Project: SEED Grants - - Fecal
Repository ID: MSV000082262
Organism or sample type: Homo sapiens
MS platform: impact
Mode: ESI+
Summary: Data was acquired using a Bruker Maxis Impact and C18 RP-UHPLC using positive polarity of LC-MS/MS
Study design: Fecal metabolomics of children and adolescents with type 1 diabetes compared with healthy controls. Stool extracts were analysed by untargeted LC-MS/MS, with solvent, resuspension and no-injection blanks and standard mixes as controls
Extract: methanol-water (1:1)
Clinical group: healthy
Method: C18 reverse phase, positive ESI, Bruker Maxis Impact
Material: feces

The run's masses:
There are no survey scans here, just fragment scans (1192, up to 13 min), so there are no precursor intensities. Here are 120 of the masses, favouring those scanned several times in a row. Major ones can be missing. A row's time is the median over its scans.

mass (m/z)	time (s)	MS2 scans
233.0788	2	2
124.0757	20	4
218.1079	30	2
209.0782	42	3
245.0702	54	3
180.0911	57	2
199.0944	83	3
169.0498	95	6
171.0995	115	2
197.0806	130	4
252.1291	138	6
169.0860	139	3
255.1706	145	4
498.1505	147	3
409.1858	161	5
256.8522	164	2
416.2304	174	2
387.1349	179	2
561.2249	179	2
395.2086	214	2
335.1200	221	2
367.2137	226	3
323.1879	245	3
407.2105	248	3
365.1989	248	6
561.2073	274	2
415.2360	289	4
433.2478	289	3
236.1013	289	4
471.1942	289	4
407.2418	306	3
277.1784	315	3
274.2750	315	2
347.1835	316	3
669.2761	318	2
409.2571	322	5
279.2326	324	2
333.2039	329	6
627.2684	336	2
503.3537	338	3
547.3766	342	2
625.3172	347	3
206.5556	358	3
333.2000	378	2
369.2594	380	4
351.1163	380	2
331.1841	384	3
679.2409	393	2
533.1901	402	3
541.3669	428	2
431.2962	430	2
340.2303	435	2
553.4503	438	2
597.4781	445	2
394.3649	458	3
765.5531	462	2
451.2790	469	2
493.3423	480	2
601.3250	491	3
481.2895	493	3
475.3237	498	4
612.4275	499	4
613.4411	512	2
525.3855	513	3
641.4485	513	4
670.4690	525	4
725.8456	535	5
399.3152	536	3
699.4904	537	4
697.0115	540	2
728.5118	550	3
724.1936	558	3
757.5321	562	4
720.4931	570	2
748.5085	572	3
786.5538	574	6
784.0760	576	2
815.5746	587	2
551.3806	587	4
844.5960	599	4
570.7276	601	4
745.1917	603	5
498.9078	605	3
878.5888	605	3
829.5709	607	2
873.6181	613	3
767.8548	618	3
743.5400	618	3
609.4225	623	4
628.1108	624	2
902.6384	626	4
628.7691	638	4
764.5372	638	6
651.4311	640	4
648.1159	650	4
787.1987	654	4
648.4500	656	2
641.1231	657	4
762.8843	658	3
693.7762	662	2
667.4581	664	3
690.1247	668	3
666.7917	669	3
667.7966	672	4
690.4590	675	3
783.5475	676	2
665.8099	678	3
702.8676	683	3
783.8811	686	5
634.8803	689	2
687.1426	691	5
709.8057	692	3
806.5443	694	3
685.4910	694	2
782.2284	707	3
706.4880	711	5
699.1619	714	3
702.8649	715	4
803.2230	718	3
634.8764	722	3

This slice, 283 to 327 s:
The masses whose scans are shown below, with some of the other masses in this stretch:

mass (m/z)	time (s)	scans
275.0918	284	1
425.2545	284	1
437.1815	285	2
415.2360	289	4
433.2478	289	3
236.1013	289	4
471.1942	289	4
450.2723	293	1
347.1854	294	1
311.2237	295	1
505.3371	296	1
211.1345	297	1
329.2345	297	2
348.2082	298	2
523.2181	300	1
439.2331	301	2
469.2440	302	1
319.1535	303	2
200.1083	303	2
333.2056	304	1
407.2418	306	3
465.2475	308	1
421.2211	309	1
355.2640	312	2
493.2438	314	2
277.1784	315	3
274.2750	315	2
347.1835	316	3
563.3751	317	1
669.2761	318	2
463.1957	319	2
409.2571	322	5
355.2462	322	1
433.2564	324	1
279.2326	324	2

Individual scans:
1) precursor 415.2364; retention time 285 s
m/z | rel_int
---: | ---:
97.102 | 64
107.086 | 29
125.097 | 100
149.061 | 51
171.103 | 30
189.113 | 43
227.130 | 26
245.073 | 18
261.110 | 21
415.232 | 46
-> Ion formula probably C21H35O8+.
Assigned peaks:
  415.232 precursor
  227.130 C12H19O4+
  189.113 C9H17O4+
  171.103 C9H15O3+
  149.061 C9H9O2+
  125.097 C8H13O+
  107.086 C8H11+
  97.102 C7H13+

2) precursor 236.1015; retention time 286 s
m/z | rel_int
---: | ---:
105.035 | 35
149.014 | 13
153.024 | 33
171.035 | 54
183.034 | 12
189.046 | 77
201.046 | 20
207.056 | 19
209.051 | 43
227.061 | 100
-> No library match. No formula scored well.

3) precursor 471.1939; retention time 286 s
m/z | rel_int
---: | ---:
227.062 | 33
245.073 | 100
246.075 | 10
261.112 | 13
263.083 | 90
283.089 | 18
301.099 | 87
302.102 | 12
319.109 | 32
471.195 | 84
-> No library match. Formula candidates: C28H27N2O5+, score 0.16; C25H31N2O5S+, score 0.12.

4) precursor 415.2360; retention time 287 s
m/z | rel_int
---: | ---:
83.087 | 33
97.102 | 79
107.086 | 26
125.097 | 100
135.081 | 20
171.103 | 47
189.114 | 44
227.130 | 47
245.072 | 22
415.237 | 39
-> Ion formula probably C21H35O8+.
Assigned peaks:
  415.237 precursor
  227.130 C12H19O4+
  189.114 C9H17O4+
  171.103 C9H15O3+
  135.081 C9H11O+
  125.097 C8H13O+
  107.086 C8H11+
  97.102 C7H13+
  83.087 C6H11+

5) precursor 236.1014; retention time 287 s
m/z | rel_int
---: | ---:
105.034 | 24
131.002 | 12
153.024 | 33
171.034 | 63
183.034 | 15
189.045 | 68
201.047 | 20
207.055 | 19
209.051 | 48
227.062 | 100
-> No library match. No formula scored well.

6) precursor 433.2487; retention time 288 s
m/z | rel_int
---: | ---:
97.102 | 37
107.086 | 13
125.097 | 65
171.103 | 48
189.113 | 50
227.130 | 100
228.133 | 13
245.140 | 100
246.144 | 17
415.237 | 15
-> Ion formula probably C21H37O9+.
Assigned peaks:
  415.237 C21H35O8+ (H2O lost)
  245.140 C12H21O5+
  227.130 C12H19O4+
  189.113 C9H17O4+
  171.103 C9H15O3+
  125.097 C8H13O+
  107.086 C8H11+
  97.102 C7H13+

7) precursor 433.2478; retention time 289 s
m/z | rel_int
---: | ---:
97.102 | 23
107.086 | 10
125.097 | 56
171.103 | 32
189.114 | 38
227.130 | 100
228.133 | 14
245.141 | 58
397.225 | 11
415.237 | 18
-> Likely magnesium adduct ion: MgC18H39N3O5S+.

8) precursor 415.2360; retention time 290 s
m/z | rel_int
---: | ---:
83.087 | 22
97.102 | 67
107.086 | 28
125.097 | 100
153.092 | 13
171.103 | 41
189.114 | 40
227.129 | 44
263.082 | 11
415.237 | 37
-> Ion formula probably C21H35O8+.
Assigned peaks:
  415.237 precursor
  227.129 C12H19O4+
  189.114 C9H17O4+
  171.103 C9H15O3+
  153.092 C9H13O2+
  125.097 C8H13O+
  107.086 C8H11+
  97.102 C7H13+
  83.087 C6H11+

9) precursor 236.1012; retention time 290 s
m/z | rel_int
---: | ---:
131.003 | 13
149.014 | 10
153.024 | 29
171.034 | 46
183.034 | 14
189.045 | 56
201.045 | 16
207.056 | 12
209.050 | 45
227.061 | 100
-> Likely calcium adduct ion: CaC8H22NO2S+.

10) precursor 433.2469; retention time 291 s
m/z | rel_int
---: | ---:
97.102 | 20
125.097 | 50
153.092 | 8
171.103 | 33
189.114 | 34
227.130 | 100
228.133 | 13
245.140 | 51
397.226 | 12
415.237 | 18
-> Likely magnesium adduct ion: MgC18H39N3O5S+.

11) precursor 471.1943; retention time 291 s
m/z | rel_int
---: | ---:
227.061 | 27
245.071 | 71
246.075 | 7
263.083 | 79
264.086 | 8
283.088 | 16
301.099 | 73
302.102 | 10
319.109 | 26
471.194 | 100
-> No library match. Formula candidates: C25H31N2O5S+, score 0.14; C28H27N2O5+, score 0.10.

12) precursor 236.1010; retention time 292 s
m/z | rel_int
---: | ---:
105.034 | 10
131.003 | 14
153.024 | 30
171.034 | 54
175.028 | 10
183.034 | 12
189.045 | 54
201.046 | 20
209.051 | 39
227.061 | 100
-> Likely calcium adduct ion: CaC8H22NO2S+.

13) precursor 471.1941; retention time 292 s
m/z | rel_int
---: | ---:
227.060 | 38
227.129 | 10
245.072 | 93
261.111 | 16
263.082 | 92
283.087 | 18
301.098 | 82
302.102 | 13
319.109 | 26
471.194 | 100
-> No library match. Formula candidates: C28H27N2O5+, score 0.13.

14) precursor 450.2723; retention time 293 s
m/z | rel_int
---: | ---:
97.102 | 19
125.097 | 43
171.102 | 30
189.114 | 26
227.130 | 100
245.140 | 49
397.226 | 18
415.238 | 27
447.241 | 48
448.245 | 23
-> Ion formula probably C21H40NO9+.
Assigned peaks:
  415.238 C21H35O8+ (H2O + NH3 lost)
  397.226 C21H33O7+ (2 H2O + NH3 lost)
  245.140 C12H21O5+
  227.130 C12H19O4+
  189.114 C9H17O4+
  171.102 C9H15O3+
  125.097 C8H13O+
  97.102 C7H13+

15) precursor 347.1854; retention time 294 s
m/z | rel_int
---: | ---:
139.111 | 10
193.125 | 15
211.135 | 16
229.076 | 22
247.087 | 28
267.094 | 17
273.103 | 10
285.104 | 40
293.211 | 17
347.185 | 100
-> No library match. No formula scored well.

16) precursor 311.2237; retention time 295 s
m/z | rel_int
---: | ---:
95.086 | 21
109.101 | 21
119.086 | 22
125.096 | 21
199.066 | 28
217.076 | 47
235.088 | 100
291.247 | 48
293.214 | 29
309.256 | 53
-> Ion formula probably C18H31O4+. Some main peaks are unassigned, so the spectrum may be mixed.

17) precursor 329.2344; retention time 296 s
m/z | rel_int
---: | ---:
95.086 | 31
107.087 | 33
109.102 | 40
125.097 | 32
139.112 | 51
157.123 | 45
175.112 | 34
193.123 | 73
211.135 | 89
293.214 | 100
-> Likely formula C18H32O5 ([M+H]+, ion C18H33O5+).
Assigned peaks:
  293.214 C18H29O3+ (2 H2O lost)
  211.135 C12H19O3+
  175.112 C12H15O+
  157.123 C9H17O2+
  139.112 C9H15O+
  125.097 C8H13O+
  109.102 C8H13+
  107.087 C8H11+
  95.086 C7H11+

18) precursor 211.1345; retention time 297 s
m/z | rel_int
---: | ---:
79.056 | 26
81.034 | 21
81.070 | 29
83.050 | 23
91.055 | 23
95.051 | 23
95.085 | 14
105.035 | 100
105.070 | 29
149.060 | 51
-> Ion formula probably C12H19O3+. This scan alone may not settle the call.
Assigned peaks:
  149.060 C9H9O2+
  105.070 C8H9+
  105.035 C7H5O+
  95.085 C7H11+
  95.051 C6H7O+
  91.055 C7H7+
  83.050 C5H7O+
  81.070 C6H9+
  81.034 C5H5O+
  79.056 C6H7+

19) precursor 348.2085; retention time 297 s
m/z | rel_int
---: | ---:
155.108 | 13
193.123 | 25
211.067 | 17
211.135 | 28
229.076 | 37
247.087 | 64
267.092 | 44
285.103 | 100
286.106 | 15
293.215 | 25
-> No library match. No formula scored well.

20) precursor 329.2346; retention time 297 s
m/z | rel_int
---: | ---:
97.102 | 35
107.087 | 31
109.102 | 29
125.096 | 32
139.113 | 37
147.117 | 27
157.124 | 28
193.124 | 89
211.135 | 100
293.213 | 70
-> Ion formula probably C18H33O5+. This ion alone may not settle the call.
Assigned peaks:
  293.213 C18H29O3+ (2 H2O lost)
  211.135 C12H19O3+
  157.124 C9H17O2+
  147.117 C11H15+
  139.113 C9H15O+
  125.096 C8H13O+
  109.102 C8H13+
  107.087 C8H11+
  97.102 C7H13+

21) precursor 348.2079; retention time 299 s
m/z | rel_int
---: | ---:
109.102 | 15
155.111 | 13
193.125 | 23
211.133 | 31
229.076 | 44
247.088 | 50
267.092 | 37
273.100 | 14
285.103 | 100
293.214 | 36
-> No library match. No formula scored well. By mass alone: 109.102 C8H13+.

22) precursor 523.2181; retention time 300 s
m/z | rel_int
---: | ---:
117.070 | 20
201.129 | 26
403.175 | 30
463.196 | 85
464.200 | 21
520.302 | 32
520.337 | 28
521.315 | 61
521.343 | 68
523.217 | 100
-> Likely formula C24H36O11 ([M+Na]+, ion C24H36NaO11+).
Assigned peaks:
  523.217 precursor
  463.196 C22H32NaO9+ (C2H4O2 lost)
  201.129 C14H17O+
  117.070 C9H9+

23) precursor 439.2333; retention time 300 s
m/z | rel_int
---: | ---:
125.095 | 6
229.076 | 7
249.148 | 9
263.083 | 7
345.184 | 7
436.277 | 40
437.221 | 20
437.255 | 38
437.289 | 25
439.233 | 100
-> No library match. No formula scored well.

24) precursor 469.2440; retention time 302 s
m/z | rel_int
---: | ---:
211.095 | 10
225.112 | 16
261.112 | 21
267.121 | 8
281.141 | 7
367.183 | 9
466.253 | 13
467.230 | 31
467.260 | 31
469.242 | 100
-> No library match. No formula scored well.

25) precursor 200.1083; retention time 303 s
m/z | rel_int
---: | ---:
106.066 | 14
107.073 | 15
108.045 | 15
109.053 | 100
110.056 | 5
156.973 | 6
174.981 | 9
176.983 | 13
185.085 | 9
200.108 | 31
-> [M+H]+ of C13H13NO; a weak lead is 3-(4-methylanilino)phenol, Cc1ccc(Nc2cccc(O)c2)cc1 or something close to it. Class: Benzene and substituted derivatives.
Assigned peaks:
  200.108 precursor
  108.045 C6H6NO+ (C7H8 lost)
  106.066 C7H8N+ (C6H6O lost)

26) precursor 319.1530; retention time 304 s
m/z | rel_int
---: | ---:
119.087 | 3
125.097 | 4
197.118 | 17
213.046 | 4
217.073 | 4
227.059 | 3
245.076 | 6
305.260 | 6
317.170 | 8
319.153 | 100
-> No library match. No formula scored well.

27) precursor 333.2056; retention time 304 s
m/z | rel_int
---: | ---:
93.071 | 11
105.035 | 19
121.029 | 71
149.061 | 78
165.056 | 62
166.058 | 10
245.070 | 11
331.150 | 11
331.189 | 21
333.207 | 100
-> Ion formula probably C18H30NaO4+. This ion alone may not settle the call.
Assigned peaks:
  333.207 precursor
  165.056 C9H9O3+
  149.061 C9H9O2+
  121.029 C7H5O2+
  105.035 C7H5O+
  93.071 C7H9+

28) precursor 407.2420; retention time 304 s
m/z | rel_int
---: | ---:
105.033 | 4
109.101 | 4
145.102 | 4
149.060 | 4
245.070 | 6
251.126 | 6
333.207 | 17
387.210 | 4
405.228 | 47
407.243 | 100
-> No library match. Formula candidates: C18H35N2O8+, score 0.10.

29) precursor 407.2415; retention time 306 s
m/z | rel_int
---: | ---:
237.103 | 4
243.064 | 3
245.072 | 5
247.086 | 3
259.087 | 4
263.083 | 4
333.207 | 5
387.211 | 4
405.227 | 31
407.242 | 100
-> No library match. No formula scored well.

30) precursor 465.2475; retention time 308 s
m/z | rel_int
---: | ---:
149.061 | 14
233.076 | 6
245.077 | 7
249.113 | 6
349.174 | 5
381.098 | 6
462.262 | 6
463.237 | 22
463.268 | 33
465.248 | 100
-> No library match. No formula scored well.

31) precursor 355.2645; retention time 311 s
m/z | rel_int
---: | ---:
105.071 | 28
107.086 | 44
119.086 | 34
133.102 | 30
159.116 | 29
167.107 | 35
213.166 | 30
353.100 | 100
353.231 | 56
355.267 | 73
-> Ion formula probably C24H35O2+.
Assigned peaks:
  355.267 precursor
  213.166 C16H21+
  167.107 C10H15O2+
  159.116 C12H15+
  133.102 C10H13+
  119.086 C9H11+
  107.086 C8H11+
  105.071 C8H9+

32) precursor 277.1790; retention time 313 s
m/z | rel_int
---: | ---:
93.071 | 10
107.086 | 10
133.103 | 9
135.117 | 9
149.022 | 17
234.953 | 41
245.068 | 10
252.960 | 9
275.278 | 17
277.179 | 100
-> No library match. No formula scored well.

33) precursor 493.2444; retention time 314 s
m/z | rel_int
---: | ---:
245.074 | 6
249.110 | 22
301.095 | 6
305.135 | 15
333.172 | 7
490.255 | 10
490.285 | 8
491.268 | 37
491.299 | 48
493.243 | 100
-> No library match. No formula scored well.

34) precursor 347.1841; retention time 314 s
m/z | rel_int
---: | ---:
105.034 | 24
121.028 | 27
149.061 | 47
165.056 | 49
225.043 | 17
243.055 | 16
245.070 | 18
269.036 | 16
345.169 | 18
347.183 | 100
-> Ion formula probably C20H27O5+. This scan alone may not settle the call.

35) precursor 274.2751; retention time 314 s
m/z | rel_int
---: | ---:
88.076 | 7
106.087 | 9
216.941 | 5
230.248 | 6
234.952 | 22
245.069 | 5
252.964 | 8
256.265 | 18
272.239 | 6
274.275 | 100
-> Ion formula probably C16H36NO2+.

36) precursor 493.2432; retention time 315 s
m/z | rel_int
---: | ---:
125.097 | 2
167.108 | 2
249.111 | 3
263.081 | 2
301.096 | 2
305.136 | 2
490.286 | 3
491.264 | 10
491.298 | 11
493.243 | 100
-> Ion formula probably C24H38NaO9+. This ion alone may not settle the call.

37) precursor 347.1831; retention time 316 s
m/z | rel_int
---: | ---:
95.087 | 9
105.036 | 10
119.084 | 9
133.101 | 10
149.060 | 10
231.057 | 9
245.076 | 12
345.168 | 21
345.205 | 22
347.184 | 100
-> Ion formula probably C20H27O5+. This scan alone may not settle the call.

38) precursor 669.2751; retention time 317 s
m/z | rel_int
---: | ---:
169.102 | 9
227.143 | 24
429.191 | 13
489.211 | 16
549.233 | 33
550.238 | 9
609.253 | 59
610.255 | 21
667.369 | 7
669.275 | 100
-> Ion formula probably C30H46NaO15+. This scan alone may not settle the call.
Assigned peaks:
  669.275 precursor
  609.253 C28H42NaO13+ (C2H4O2 lost)
  489.211 C24H34NaO9+
  429.191 C22H30NaO7+
  169.102 C13H13+

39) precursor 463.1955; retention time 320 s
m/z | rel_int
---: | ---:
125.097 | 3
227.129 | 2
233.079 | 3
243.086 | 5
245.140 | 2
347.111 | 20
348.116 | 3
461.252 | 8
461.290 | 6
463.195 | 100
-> Likely formula C22H32O9 ([M+Na]+, ion C22H32NaO9+). This scan alone may not settle the call.
Assigned peaks:
  463.195 precursor
  347.111 C16H20NaO7+
  245.140 C12H21O5+
  227.129 C12H19O4+
  125.097 C8H13O+

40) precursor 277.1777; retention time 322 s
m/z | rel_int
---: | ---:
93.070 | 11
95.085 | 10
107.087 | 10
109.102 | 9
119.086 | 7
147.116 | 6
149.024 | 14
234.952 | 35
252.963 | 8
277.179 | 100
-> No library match. No formula scored well. By mass alone: 107.087 C8H11+.

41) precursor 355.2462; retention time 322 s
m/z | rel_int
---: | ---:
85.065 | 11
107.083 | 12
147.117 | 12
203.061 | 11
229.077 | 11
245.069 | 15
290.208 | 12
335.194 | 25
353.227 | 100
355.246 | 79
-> Ion formula probably C20H35O5+. This scan alone may not settle the call.

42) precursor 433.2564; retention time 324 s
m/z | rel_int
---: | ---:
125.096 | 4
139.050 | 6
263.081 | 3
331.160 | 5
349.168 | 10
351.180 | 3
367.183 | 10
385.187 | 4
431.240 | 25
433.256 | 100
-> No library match. No formula scored well.

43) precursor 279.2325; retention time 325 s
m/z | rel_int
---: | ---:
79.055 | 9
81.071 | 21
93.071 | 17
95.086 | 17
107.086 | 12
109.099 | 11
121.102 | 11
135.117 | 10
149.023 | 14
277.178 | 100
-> Ion formula probably C18H31O2+. Some main peaks are unassigned, so the spectrum may be mixed.

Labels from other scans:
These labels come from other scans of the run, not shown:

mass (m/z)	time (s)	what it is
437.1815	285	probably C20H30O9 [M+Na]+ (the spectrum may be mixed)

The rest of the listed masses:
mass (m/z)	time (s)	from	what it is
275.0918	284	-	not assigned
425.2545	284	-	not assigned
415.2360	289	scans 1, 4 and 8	tentatively C21H35O8+
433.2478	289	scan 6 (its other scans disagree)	tentatively C21H37O9+
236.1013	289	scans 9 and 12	probably a calcium adduct ion
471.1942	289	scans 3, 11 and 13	not assigned
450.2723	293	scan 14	tentatively C21H40NO9+
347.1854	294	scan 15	not assigned
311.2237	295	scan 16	tentatively C18H31O4+ (the spectrum may be mixed)
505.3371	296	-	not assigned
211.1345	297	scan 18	tentatively C12H19O3+
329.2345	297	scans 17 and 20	probably C18H32O5 [M+H]+
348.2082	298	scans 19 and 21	not assigned
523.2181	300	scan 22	probably C24H36O11 [M+Na]+
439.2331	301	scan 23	not assigned
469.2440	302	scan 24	not assigned
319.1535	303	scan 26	not assigned
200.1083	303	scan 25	tentatively 3-(4-methylanilino)phenol or an isomer, C13H13NO [M+H]+
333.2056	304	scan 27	tentatively C18H30NaO4+
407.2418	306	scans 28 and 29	not assigned
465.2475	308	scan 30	not assigned
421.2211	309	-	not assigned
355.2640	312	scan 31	tentatively C24H35O2+
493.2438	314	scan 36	tentatively C24H38NaO9+
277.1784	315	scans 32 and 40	not assigned
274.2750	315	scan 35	tentatively C16H36NO2+
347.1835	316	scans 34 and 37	tentatively C20H27O5+
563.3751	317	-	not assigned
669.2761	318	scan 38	tentatively C30H46NaO15+
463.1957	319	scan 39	probably C22H32O9 [M+Na]+
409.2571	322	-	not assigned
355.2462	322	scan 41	tentatively C20H35O5+
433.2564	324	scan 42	not assigned
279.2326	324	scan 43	tentatively C18H31O2+ (the spectrum may be mixed)